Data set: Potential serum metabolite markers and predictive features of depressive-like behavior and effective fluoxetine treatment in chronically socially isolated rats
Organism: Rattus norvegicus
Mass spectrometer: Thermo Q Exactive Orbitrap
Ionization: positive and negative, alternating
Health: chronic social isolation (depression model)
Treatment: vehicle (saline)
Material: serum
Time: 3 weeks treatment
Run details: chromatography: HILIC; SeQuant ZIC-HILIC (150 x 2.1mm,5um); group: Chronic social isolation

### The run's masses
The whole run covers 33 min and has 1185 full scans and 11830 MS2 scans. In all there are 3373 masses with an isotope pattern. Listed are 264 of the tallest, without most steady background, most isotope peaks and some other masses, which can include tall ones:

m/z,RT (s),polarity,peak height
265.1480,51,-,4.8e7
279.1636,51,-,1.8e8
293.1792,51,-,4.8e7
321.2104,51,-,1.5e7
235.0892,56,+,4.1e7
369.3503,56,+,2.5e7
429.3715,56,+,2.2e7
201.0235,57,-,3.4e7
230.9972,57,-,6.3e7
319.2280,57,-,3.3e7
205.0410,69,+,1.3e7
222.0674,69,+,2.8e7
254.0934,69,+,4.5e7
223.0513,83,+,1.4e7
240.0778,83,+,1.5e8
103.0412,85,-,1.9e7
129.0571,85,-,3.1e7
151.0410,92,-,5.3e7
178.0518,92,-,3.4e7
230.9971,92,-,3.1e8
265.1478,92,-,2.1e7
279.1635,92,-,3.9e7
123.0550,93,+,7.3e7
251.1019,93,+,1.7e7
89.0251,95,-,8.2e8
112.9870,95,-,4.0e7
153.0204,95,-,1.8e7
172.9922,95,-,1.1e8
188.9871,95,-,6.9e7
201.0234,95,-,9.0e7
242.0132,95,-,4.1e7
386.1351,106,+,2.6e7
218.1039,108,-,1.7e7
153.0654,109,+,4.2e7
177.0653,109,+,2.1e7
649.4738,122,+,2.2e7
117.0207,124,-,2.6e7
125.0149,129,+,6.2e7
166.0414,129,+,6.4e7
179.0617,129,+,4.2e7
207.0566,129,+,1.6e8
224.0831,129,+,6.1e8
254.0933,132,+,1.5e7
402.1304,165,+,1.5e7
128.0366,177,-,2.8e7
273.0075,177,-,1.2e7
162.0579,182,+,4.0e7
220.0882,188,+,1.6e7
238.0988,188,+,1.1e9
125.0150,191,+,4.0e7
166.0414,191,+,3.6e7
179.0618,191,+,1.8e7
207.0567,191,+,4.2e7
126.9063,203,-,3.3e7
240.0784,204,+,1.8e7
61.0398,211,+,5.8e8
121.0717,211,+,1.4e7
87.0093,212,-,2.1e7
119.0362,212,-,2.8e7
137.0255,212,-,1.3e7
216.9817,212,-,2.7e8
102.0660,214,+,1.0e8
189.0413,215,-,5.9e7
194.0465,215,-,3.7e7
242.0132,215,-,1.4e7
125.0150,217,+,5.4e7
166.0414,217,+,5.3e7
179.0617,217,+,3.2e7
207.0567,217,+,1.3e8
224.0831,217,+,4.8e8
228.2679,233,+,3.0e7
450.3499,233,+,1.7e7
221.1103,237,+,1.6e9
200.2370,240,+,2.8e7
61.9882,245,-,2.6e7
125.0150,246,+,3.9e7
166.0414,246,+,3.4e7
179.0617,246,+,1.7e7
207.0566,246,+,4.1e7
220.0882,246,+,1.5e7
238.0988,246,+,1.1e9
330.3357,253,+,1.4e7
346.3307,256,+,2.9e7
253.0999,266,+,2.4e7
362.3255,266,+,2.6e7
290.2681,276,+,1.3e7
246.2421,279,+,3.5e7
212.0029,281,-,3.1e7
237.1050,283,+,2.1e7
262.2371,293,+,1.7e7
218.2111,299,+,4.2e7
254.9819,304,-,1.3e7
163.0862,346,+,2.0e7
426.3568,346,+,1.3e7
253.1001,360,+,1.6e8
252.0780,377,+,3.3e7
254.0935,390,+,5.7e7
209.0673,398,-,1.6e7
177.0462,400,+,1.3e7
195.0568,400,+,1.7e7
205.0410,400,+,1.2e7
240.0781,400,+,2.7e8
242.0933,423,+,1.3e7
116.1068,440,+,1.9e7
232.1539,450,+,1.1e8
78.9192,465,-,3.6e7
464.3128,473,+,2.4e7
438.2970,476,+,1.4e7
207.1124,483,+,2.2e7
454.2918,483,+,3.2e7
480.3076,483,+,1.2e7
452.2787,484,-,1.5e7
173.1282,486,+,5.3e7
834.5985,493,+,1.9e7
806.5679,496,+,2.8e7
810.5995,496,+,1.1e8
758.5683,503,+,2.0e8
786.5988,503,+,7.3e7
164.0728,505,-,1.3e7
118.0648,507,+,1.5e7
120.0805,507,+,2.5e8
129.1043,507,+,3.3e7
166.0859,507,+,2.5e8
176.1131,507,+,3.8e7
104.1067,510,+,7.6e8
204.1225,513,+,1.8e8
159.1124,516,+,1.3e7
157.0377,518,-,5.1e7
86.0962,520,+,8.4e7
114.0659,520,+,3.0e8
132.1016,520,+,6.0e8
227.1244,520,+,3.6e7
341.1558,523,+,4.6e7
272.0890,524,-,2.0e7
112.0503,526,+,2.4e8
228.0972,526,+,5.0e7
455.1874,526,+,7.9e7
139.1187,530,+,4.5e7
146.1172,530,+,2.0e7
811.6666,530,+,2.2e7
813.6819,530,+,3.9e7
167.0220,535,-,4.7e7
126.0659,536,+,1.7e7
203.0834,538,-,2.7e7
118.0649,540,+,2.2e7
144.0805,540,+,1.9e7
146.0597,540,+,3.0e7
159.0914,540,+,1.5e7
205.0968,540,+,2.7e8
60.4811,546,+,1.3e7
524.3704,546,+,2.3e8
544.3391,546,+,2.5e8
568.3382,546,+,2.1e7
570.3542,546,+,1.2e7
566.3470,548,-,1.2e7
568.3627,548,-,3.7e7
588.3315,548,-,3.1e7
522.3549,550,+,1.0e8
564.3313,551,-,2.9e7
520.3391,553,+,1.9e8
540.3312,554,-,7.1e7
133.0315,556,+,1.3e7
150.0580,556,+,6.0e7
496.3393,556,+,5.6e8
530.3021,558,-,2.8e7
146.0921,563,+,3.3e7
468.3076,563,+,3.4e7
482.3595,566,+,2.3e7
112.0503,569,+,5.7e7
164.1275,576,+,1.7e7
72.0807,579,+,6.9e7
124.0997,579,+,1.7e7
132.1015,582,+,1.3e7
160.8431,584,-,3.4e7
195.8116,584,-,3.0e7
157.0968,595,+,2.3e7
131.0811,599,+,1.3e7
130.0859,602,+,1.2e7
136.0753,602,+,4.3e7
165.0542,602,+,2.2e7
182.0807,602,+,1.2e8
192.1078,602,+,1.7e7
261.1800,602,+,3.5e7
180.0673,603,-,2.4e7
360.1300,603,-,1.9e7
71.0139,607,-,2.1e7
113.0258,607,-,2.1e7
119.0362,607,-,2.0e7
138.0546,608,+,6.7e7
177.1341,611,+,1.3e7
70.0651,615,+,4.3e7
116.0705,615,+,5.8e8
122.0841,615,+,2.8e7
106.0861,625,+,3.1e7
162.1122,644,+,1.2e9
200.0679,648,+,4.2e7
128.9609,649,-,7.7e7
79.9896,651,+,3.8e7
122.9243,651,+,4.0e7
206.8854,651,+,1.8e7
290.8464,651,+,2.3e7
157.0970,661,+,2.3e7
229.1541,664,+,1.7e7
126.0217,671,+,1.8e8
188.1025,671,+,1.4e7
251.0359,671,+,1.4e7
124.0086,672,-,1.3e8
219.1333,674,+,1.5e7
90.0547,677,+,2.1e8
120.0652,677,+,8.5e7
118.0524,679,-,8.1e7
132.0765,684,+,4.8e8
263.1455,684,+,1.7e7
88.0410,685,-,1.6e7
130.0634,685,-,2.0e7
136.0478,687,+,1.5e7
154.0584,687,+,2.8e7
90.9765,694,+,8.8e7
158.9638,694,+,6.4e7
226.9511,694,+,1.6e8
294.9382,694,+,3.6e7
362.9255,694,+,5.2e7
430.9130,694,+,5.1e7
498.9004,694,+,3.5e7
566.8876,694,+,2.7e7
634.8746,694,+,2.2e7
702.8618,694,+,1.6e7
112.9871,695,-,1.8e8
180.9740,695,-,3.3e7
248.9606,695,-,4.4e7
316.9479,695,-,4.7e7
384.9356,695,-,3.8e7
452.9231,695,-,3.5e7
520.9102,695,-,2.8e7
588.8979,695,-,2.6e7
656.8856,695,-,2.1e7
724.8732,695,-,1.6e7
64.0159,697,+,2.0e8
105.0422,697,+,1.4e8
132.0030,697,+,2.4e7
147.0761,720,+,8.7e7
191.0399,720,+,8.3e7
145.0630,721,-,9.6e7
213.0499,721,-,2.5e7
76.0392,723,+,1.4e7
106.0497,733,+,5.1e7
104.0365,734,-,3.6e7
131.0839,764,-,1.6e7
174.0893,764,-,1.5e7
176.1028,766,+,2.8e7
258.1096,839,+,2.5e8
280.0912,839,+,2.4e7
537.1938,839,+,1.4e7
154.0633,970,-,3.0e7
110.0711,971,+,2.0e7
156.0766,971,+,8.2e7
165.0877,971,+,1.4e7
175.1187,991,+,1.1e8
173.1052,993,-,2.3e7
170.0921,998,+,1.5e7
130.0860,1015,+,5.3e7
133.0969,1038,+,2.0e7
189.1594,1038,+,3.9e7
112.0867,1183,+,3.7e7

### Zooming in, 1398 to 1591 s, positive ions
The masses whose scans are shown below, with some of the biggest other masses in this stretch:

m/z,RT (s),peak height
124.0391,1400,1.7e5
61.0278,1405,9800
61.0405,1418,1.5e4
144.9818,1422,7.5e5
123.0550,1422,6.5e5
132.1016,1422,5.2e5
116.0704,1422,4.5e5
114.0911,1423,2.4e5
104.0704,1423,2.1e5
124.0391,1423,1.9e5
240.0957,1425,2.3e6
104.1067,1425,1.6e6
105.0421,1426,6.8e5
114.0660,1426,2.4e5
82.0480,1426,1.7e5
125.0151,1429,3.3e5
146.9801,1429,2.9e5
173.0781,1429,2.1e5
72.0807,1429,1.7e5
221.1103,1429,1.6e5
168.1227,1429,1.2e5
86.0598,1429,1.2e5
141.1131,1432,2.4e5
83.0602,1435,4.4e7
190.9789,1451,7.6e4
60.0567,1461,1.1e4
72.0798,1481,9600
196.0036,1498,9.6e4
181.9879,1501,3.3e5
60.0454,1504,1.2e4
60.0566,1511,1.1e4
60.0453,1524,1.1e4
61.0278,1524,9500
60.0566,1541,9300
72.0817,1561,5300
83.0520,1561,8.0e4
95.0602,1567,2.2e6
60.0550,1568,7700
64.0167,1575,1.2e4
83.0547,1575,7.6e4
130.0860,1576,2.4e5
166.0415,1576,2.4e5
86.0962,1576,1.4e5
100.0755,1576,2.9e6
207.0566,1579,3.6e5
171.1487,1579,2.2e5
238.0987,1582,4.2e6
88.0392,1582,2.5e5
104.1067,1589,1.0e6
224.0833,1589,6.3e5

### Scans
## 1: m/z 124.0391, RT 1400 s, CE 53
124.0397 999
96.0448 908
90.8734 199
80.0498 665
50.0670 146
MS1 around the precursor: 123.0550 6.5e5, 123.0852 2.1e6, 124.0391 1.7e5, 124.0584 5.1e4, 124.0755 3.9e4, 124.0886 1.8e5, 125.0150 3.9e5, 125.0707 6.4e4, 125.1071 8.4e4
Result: Ion C6H6NO2+, likely [M+H]+ of C6H5NO2; structure open. Class: Pyridines and derivatives.
Ranked candidates for C6H5NO2 [M+H]+: nicotinic acid, O=C(O)c1cccnc1: 0.48; Isonicotinic acid, O=C(O)c1ccncc1: 0.21; none of these: 0.31
Peaks: 124.0397 C6H6NO2+ precursor; 96.0448 C5H6NO+ (CO lost); 80.0498 C5H6N+ (CO2 lost)

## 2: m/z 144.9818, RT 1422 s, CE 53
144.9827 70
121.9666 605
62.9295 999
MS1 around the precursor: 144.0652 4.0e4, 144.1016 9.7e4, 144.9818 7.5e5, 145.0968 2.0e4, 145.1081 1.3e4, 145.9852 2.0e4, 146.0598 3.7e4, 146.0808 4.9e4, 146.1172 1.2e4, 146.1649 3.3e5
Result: Reads as inorganic or metal-containing ion.

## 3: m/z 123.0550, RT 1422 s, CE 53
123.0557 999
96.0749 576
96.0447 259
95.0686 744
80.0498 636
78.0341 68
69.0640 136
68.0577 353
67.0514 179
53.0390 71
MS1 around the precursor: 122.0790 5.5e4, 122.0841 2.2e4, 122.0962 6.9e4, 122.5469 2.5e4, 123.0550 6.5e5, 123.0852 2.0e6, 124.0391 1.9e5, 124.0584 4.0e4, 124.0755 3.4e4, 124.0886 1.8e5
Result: Composition C6H7N2O+; not identified further. The spectrum may be mixed.

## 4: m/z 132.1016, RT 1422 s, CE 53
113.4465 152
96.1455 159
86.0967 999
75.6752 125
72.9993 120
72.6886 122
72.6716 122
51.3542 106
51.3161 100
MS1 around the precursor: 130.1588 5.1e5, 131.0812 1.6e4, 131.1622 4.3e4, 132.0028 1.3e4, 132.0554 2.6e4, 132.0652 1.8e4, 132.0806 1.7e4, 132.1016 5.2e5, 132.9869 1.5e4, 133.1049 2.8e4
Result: Ion C6H14NO2+, likely [M+H]+ of C6H13NO2; structure open. A better scan would help confirm this.
Ranked candidates for C6H13NO2 [M+H]+: Leucine, CC(C)CC(N)C(=O)O: 0.45; Isoleucine, CCC(C)C(N)C(=O)O: 0.06; none of these: 0.49
Peaks: 86.0967 C5H12N+ (CH2O2 lost)

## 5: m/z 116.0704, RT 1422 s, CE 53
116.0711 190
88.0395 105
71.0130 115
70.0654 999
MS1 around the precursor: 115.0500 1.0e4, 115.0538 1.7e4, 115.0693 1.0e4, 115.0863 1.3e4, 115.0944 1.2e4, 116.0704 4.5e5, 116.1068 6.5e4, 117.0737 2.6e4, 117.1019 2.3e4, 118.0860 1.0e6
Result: Tentatively Proline, O=C(O)C1CCCN1 (C5H9NO2, [M+H]+).
Ranked candidates for C5H9NO2 [M+H]+: Proline, O=C(O)C1CCCN1: 0.59; none of these: 0.41
Peaks: 116.0711 C5H10NO2+ precursor; 88.0395 C3H6NO2+ (C2H4 lost); 71.0130 C3H3O2+ (C2H7N lost); 70.0654 C4H8N+ (CH2O2 lost)

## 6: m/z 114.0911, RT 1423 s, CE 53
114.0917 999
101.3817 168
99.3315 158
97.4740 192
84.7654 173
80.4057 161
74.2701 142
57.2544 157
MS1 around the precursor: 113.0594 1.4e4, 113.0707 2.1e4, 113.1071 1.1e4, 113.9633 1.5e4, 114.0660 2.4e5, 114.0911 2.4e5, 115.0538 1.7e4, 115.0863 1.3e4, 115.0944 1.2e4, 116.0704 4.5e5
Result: Composition C6H12NO+; not identified further. A better scan would help confirm this. The spectrum may be mixed.

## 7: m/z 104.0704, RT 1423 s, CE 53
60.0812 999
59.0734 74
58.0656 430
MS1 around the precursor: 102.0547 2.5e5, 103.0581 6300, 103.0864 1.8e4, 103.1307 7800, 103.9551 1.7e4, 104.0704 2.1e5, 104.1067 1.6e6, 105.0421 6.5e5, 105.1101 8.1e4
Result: Ion C4H10NO2+, likely [M+H]+ of C4H9NO2; structure open. The spectrum may be mixed.
Peaks: 60.0812 C3H10N+ (CO2 lost); 58.0656 C3H8N+ (CH2O2 lost)

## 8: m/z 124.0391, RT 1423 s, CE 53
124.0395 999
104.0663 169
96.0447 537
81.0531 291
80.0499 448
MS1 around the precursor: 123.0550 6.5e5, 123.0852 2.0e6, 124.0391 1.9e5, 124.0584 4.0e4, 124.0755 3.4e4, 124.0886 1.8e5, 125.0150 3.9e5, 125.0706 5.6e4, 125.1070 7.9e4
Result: Tentatively nicotinic acid, O=C(O)c1cccnc1 or a related isomer (C6H5NO2, [M+H]+). The spectrum may be mixed.
Ranked candidates for C6H5NO2 [M+H]+: nicotinic acid, O=C(O)c1cccnc1: 0.48; Isonicotinic acid, O=C(O)c1ccncc1: 0.23; none of these: 0.29
Peaks: 124.0395 C6H6NO2+ precursor; 96.0447 C5H6NO+ (CO lost); 80.0499 C5H6N+ (CO2 lost)

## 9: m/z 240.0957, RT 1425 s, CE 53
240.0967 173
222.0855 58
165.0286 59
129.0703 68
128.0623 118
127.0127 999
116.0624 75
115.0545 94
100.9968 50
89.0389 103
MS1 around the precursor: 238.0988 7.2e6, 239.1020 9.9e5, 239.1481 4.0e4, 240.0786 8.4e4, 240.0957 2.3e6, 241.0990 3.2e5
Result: Composition C13H17ClNO+; not identified further. What was isolated is the M+2 isotope of that ion.

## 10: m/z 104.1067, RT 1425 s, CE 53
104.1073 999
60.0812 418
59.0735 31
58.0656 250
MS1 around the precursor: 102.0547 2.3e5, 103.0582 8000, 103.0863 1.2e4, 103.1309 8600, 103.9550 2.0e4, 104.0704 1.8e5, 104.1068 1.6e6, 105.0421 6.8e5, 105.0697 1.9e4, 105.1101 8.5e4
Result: Tentatively Choline, C[N+](C)(C)CCO (C5H14NO, [M]+). Class: Organonitrogen compounds.
Ranked candidates for C5H14NO [M]+: Choline, C[N+](C)(C)CCO: 0.67; none of these: 0.33
Peaks: 104.1073 C5H14NO+ precursor; 60.0812 C3H10N+ (C2H4O lost); 58.0656 C3H8N+ (C2H6O lost)

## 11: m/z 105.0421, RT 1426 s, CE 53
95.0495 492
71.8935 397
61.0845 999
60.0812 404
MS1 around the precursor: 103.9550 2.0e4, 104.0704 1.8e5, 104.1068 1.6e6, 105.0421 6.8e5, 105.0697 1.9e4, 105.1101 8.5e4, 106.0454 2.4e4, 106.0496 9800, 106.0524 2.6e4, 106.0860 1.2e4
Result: Composition C4H6N2Na+; not identified further. Another ion of the same compound would help confirm this.

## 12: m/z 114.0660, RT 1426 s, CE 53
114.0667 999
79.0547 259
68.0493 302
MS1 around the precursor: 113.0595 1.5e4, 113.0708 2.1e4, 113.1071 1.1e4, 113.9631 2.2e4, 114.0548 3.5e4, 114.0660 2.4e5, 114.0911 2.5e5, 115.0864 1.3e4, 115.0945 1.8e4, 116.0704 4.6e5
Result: Composition C4H8N3O+; not identified further. A better scan would help confirm this. The spectrum may be mixed.

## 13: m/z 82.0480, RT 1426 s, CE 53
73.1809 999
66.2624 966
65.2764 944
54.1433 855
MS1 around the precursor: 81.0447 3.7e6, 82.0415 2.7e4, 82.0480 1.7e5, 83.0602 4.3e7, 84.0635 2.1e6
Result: Composition C4H5N2+; not identified further. What was isolated is the M+1 isotope of that ion.

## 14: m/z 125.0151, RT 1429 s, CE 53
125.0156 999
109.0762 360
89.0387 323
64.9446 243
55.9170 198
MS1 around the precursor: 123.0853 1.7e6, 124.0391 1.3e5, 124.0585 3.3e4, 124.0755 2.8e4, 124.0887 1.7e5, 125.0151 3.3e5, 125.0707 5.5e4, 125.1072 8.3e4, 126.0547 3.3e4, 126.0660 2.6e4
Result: Tentative composition C7H6Cl+. A better scan would help confirm this.

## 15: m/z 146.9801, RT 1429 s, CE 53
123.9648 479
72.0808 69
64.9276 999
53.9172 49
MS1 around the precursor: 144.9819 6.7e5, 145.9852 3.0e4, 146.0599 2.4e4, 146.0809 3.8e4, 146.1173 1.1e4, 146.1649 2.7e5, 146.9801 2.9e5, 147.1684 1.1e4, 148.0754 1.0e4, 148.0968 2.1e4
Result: Reads as inorganic or metal-containing ion.

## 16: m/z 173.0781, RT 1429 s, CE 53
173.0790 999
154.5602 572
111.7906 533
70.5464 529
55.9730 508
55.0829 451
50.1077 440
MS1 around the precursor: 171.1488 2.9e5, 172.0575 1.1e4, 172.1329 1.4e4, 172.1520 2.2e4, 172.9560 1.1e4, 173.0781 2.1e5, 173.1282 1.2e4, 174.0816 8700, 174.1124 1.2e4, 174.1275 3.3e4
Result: Tentative composition C6H14NaO4+. Another ion of the same compound would help confirm this. Much of the strong signal is not assigned to this ion.

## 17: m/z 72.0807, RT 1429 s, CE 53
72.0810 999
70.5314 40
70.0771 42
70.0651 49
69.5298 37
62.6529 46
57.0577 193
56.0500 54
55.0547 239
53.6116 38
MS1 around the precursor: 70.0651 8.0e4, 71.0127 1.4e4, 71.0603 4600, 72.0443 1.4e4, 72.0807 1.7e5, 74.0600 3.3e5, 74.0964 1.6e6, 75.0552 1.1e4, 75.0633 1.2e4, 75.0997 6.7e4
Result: Composition C4H10N+; not identified further.
Peaks: 56.0500 C3H6N+ (CH4 lost); 55.0547 C4H7+ (NH3 lost)

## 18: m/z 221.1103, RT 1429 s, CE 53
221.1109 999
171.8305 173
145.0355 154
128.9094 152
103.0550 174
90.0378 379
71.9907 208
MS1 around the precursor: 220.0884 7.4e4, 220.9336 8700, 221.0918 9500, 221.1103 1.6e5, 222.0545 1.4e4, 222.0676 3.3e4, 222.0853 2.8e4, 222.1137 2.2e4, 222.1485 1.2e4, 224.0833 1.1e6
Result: Likely Xylazine, Cc1cccc(C)c1NC1=NCCCS1 or a close isomer (C12H16N2S, [M+H]+).
Ranked candidates for C12H16N2S [M+H]+: Xylazine, Cc1cccc(C)c1NC1=NCCCS1: 0.43; none of these: 0.57
Peaks: 221.1109 C12H17N2S+ precursor; 103.0550 C8H7+ (C4H10N2S lost); 90.0378 C3H8NS+ (C9H9N lost); 71.9907 C2H2NS+ (C10H15N lost)

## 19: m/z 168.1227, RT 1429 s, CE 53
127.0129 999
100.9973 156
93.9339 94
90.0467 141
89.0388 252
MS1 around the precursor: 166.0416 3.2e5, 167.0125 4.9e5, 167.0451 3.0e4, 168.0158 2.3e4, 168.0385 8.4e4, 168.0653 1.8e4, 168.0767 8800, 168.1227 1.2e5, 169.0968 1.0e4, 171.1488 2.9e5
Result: Tentative composition C6H18NO4+. Much of the strong signal is not assigned to this ion. The spectrum may be mixed.

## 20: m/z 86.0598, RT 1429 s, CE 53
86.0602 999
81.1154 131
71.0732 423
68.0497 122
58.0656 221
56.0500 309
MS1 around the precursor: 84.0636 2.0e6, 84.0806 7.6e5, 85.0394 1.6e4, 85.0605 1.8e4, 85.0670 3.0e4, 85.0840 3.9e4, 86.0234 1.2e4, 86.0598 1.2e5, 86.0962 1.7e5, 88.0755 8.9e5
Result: Composition C4H8NO+; not identified further. The spectrum may be mixed.
Ranked candidates for C4H7NO [M+H]+: 2-Methyl-2-oxazoline, CC1=NCCO1: 0.10; 3-methylaziridine-2-carbaldehyde, CC1NC1C=O: 0.04; none of these: 0.86
Peaks: 86.0602 C4H8NO+ precursor; 68.0497 C4H6N+ (H2O lost); 58.0656 C3H8N+ (CO lost); 56.0500 C3H6N+ (CH2O lost)

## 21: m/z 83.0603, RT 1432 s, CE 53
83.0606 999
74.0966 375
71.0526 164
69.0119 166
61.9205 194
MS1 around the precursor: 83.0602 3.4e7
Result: Tentative composition C4H7N2+.

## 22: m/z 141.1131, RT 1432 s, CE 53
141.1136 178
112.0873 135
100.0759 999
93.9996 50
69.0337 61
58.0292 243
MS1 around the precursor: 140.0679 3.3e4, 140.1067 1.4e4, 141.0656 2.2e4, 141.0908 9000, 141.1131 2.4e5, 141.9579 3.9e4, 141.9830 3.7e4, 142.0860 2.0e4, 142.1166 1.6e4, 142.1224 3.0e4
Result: Tentative composition C6H13N4+. Much of the strong signal is not assigned to this ion.

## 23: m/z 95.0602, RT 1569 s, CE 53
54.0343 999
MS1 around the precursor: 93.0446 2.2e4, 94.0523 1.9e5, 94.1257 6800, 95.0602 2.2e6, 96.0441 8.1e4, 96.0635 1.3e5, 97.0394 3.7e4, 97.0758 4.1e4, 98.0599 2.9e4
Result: Composition C5H7N2+; not identified further.
Peaks: 54.0343 C3H4N+ (C2H3N lost)

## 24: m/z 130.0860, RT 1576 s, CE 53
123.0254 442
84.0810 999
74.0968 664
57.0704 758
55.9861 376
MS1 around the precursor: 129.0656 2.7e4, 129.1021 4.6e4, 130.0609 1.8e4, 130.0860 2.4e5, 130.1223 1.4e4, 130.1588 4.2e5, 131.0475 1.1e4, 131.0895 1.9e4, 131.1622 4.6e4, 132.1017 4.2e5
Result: Composition C6H12NO2+; not identified further.
Ranked candidates for C6H11NO2 [M+H]+: Pipecolic acid, O=C(O)C1CCCCN1: 0.10; none of these: 0.90
Peaks: 84.0810 C5H10N+ (CH2O2 lost); 74.0968 C4H12N+ (C2O2 lost); 57.0704 C4H9+ (C2H3NO2 lost)

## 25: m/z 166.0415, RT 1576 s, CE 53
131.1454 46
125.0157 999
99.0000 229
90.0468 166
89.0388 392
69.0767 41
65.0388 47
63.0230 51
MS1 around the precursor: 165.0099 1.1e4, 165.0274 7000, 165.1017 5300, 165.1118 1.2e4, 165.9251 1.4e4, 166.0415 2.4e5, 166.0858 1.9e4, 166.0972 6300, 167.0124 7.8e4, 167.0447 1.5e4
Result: Composition C9H9ClN+; not identified further.
Peaks: 125.0157 C7H6Cl+ (C2H3N lost); 99.0000 C5H4Cl+ (C4H5N lost); 90.0468 C7H6+•; 89.0388 C7H5+ (C2H4ClN lost); 65.0388 C5H5+ (C4H4ClN lost); 63.0230 C5H3+ (C4H6ClN lost)

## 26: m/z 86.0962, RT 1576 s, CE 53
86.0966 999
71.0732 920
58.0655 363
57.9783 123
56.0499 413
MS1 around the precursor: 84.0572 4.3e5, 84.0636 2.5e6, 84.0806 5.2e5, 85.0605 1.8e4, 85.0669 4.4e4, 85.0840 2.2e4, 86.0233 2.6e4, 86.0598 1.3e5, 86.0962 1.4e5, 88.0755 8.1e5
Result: Composition C5H12N+; not identified further. Class: Organonitrogen compounds.
Peaks: 86.0966 C5H12N+ precursor; 58.0655 C3H8N+ (C2H4 lost); 56.0499 C3H6N+ (C2H6 lost)

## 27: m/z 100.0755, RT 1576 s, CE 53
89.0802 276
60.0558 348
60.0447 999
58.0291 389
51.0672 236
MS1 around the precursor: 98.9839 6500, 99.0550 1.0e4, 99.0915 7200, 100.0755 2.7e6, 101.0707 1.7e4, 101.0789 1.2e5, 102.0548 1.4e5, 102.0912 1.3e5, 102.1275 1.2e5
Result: Composition C5H10NO+; not identified further.
Ranked candidates for C5H9NO [M+H]+: alpha-Valerolactam, CCCC1NC1=O: 0.24; 1-propylaziridin-2-one, CCCN1CC1=O: 0.03; 2-(2,3-dihydroazet-4-yl)ethanol, OCCC1=NCC1: 0.03; none of these: 0.70
Peaks: 60.0447 C2H6NO+ (C3H4 lost); 58.0291 C2H4NO+ (C3H6 lost)

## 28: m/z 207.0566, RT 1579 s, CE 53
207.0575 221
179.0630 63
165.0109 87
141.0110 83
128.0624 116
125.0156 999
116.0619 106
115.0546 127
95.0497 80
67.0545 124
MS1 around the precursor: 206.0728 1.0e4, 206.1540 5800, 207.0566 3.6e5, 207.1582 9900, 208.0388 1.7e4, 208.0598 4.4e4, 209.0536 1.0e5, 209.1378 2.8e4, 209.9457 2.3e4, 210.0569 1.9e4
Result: Composition C12H12ClO+; not identified further.
Ranked candidates for C12H13ClO2 [M+H-H2O]+: 2-(2-chlorophenyl)-2-hydroxycyclohexan-1-one, O=C1CCCCC1(O)c1ccccc1Cl: 0.15; none of these: 0.85
Peaks: 207.0575 C12H12ClO+ precursor; 179.0630 C11H12Cl+ (CO lost); 165.0109 C9H6ClO+ (C3H6 lost); 141.0110 C7H6ClO+ (C5H6 lost); 128.0624 C10H8+•; 125.0156 C7H6Cl+ (C5H6O lost); 116.0619 C9H8+•; 115.0546 C9H7+ (C3H5ClO lost); 95.0497 C6H7O+ (C6H5Cl lost); 67.0545 C5H7+ (C7H5ClO lost)

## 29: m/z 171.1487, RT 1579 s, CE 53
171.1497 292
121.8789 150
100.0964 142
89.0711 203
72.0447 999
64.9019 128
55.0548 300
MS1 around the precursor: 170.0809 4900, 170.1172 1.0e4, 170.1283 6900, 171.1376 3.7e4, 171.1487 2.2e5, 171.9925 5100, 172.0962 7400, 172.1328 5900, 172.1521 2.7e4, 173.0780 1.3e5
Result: Ion C9H19N2O+, likely [M+H]+ of C9H18N2O; structure open.
Ranked candidates for C9H18N2O [M+H]+: 3-Cyclohexyl-1,1-dimethylurea, CN(C)C(=O)NC1CCCCC1: 0.32; N,N,4,4,6-pentamethyl-5,6-dihydro-1,3-oxazin-2-amine, CC1CC(C)(C)N=C(N(C)C)O1: 0.05; none of these: 0.63
Peaks: 171.1497 C9H19N2O+ precursor; 89.0711 C3H9N2O+ (C6H10 lost); 72.0447 C3H6NO+ (C6H13N lost); 55.0548 C4H7+ (C5H12N2O lost)

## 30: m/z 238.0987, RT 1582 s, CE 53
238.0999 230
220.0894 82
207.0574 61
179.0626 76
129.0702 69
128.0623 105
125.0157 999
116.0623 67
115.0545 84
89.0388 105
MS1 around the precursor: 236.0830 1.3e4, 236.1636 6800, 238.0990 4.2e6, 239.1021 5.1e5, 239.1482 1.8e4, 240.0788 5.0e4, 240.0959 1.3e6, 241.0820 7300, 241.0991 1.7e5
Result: [M+H]+ of Ketamine (C13H16ClNO); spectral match. CNC1(c2ccccc2Cl)CCCCC1=O Regioisomers cannot be ruled out by MS2.
Peaks: 238.0999 C13H17ClNO+ precursor; 129.0702 C10H9+ (C3H8ClNO lost); 128.0623 C10H8+•; 125.0157 C7H6Cl+ chlorobenzyl; 115.0545 C9H7+ (C4H10ClNO lost); 89.0388 C7H5+ (C6H12ClNO lost)

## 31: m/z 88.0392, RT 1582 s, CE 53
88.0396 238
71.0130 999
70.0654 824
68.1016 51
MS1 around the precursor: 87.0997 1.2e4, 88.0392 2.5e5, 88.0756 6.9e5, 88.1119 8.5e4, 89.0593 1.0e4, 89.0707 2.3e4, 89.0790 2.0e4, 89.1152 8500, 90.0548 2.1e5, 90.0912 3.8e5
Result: Composition C3H6NO2+; not identified further.
Peaks: 88.0396 C3H6NO2+ precursor; 71.0130 C3H3O2+ (NH3 lost)

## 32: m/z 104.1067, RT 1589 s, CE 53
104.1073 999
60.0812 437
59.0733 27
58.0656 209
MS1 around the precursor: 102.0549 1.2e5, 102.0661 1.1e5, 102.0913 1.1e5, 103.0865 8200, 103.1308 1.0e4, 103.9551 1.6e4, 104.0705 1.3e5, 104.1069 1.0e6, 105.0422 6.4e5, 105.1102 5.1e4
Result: Composition C5H14NO+; not identified further. Class: Organonitrogen compounds.
Peaks: 104.1073 C5H14NO+ precursor; 60.0812 C3H10N+ (C2H4O lost); 58.0656 C3H8N+ (C2H6O lost)

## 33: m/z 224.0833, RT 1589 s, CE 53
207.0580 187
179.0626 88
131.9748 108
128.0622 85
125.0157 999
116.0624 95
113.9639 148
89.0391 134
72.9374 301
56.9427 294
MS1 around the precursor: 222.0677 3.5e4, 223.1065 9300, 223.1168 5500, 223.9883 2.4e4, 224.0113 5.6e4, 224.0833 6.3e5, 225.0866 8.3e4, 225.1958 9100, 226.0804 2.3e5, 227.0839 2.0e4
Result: Composition C12H15ClNO+; not identified further.
Peaks: 207.0580 C12H12ClO+ (NH3 lost); 179.0626 C11H12Cl+ (CH3NO lost); 125.0157 C7H6Cl+ (C5H9NO lost); 89.0391 C7H5+ (C5H10ClNO lost)

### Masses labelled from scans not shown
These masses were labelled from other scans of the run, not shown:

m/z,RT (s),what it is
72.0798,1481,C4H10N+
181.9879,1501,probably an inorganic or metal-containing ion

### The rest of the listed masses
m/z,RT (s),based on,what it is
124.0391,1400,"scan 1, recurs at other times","probably C6H5NO2 [M+H]+ (perhaps background, or a peak's tail)"
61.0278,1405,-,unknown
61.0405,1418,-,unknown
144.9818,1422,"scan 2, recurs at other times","probably an inorganic or metal-containing ion (perhaps background, or a peak's tail)"
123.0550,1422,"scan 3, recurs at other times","probably C6H7N2O+ (the spectrum may be mixed) (perhaps background, or a peak's tail)"
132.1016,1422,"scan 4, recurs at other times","probably C6H13NO2 [M+H]+ (perhaps background, or a peak's tail)"
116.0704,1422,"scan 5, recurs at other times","tentatively Proline, C5H9NO2 [M+H]+ (perhaps background, or a peak's tail)"
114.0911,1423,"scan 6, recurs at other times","probably C6H12NO+ (the spectrum may be mixed) (perhaps background, or a peak's tail)"
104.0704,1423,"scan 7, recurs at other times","probably C4H9NO2 [M+H]+ (the spectrum may be mixed) (perhaps background, or a peak's tail)"
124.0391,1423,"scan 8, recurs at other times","tentatively nicotinic acid or an isomer, C6H5NO2 [M+H]+ (the spectrum may be mixed) (perhaps background, or a peak's tail)"
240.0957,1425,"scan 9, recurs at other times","perhaps an isotope peak of C13H17ClNO+ (perhaps background, or a peak's tail)"
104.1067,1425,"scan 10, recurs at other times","tentatively Choline, C5H14NO [M]+ (perhaps background, or a peak's tail)"
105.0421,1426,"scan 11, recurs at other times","probably C4H6N2Na+ (perhaps background, or a peak's tail)"
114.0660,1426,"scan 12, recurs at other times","probably C4H8N3O+ (the spectrum may be mixed) (perhaps background, or a peak's tail)"
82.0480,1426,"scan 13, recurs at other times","perhaps an isotope peak of C4H5N2+ (perhaps background, or a peak's tail)"
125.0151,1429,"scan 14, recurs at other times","tentatively C7H6Cl+ (perhaps background, or a peak's tail)"
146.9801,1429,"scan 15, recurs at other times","probably an inorganic or metal-containing ion (perhaps background, or a peak's tail)"
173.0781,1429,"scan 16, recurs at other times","tentatively C6H14NaO4+ (the spectrum may be mixed) (perhaps background, or a peak's tail)"
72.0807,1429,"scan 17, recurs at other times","C4H10N+ (perhaps background, or a peak's tail)"
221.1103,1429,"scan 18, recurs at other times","likely Xylazine or an isomer, C12H16N2S [M+H]+ (perhaps background, or a peak's tail)"
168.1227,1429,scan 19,tentatively C6H18NO4+ (the spectrum may be mixed)
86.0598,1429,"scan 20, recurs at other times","C4H8NO+ (the spectrum may be mixed) (perhaps background, or a peak's tail)"
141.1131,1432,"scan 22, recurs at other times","tentatively C6H13N4+ (the spectrum may be mixed) (perhaps background, or a peak's tail)"
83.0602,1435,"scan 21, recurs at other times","tentatively C4H7N2+ (perhaps background, or a peak's tail)"
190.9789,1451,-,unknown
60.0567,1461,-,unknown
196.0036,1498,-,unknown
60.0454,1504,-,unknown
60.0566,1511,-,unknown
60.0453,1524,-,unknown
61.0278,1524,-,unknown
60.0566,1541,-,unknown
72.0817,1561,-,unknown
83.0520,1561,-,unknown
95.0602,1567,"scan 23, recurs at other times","C5H7N2+ (perhaps background, or a peak's tail)"
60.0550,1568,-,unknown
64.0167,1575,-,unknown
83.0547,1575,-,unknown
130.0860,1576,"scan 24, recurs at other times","C6H12NO2+ (perhaps background, or a peak's tail)"
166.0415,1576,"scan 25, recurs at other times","C9H9ClN+ (perhaps background, or a peak's tail)"
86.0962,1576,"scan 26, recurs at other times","C5H12N+ (perhaps background, or a peak's tail)"
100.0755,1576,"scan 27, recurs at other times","C5H10NO+ (perhaps background, or a peak's tail)"
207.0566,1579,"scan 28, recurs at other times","C12H12ClO+ (perhaps background, or a peak's tail)"
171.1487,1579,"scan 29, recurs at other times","probably C9H18N2O [M+H]+ (perhaps background, or a peak's tail)"
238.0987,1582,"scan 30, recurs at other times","putatively Ketamine, C13H16ClNO [M+H]+ (perhaps background, or a peak's tail)"
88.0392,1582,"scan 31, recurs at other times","C3H6NO2+ (perhaps background, or a peak's tail)"
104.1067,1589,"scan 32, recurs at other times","C5H14NO+ (perhaps background, or a peak's tail)"
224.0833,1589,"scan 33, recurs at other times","C12H15ClNO+ (perhaps background, or a peak's tail)"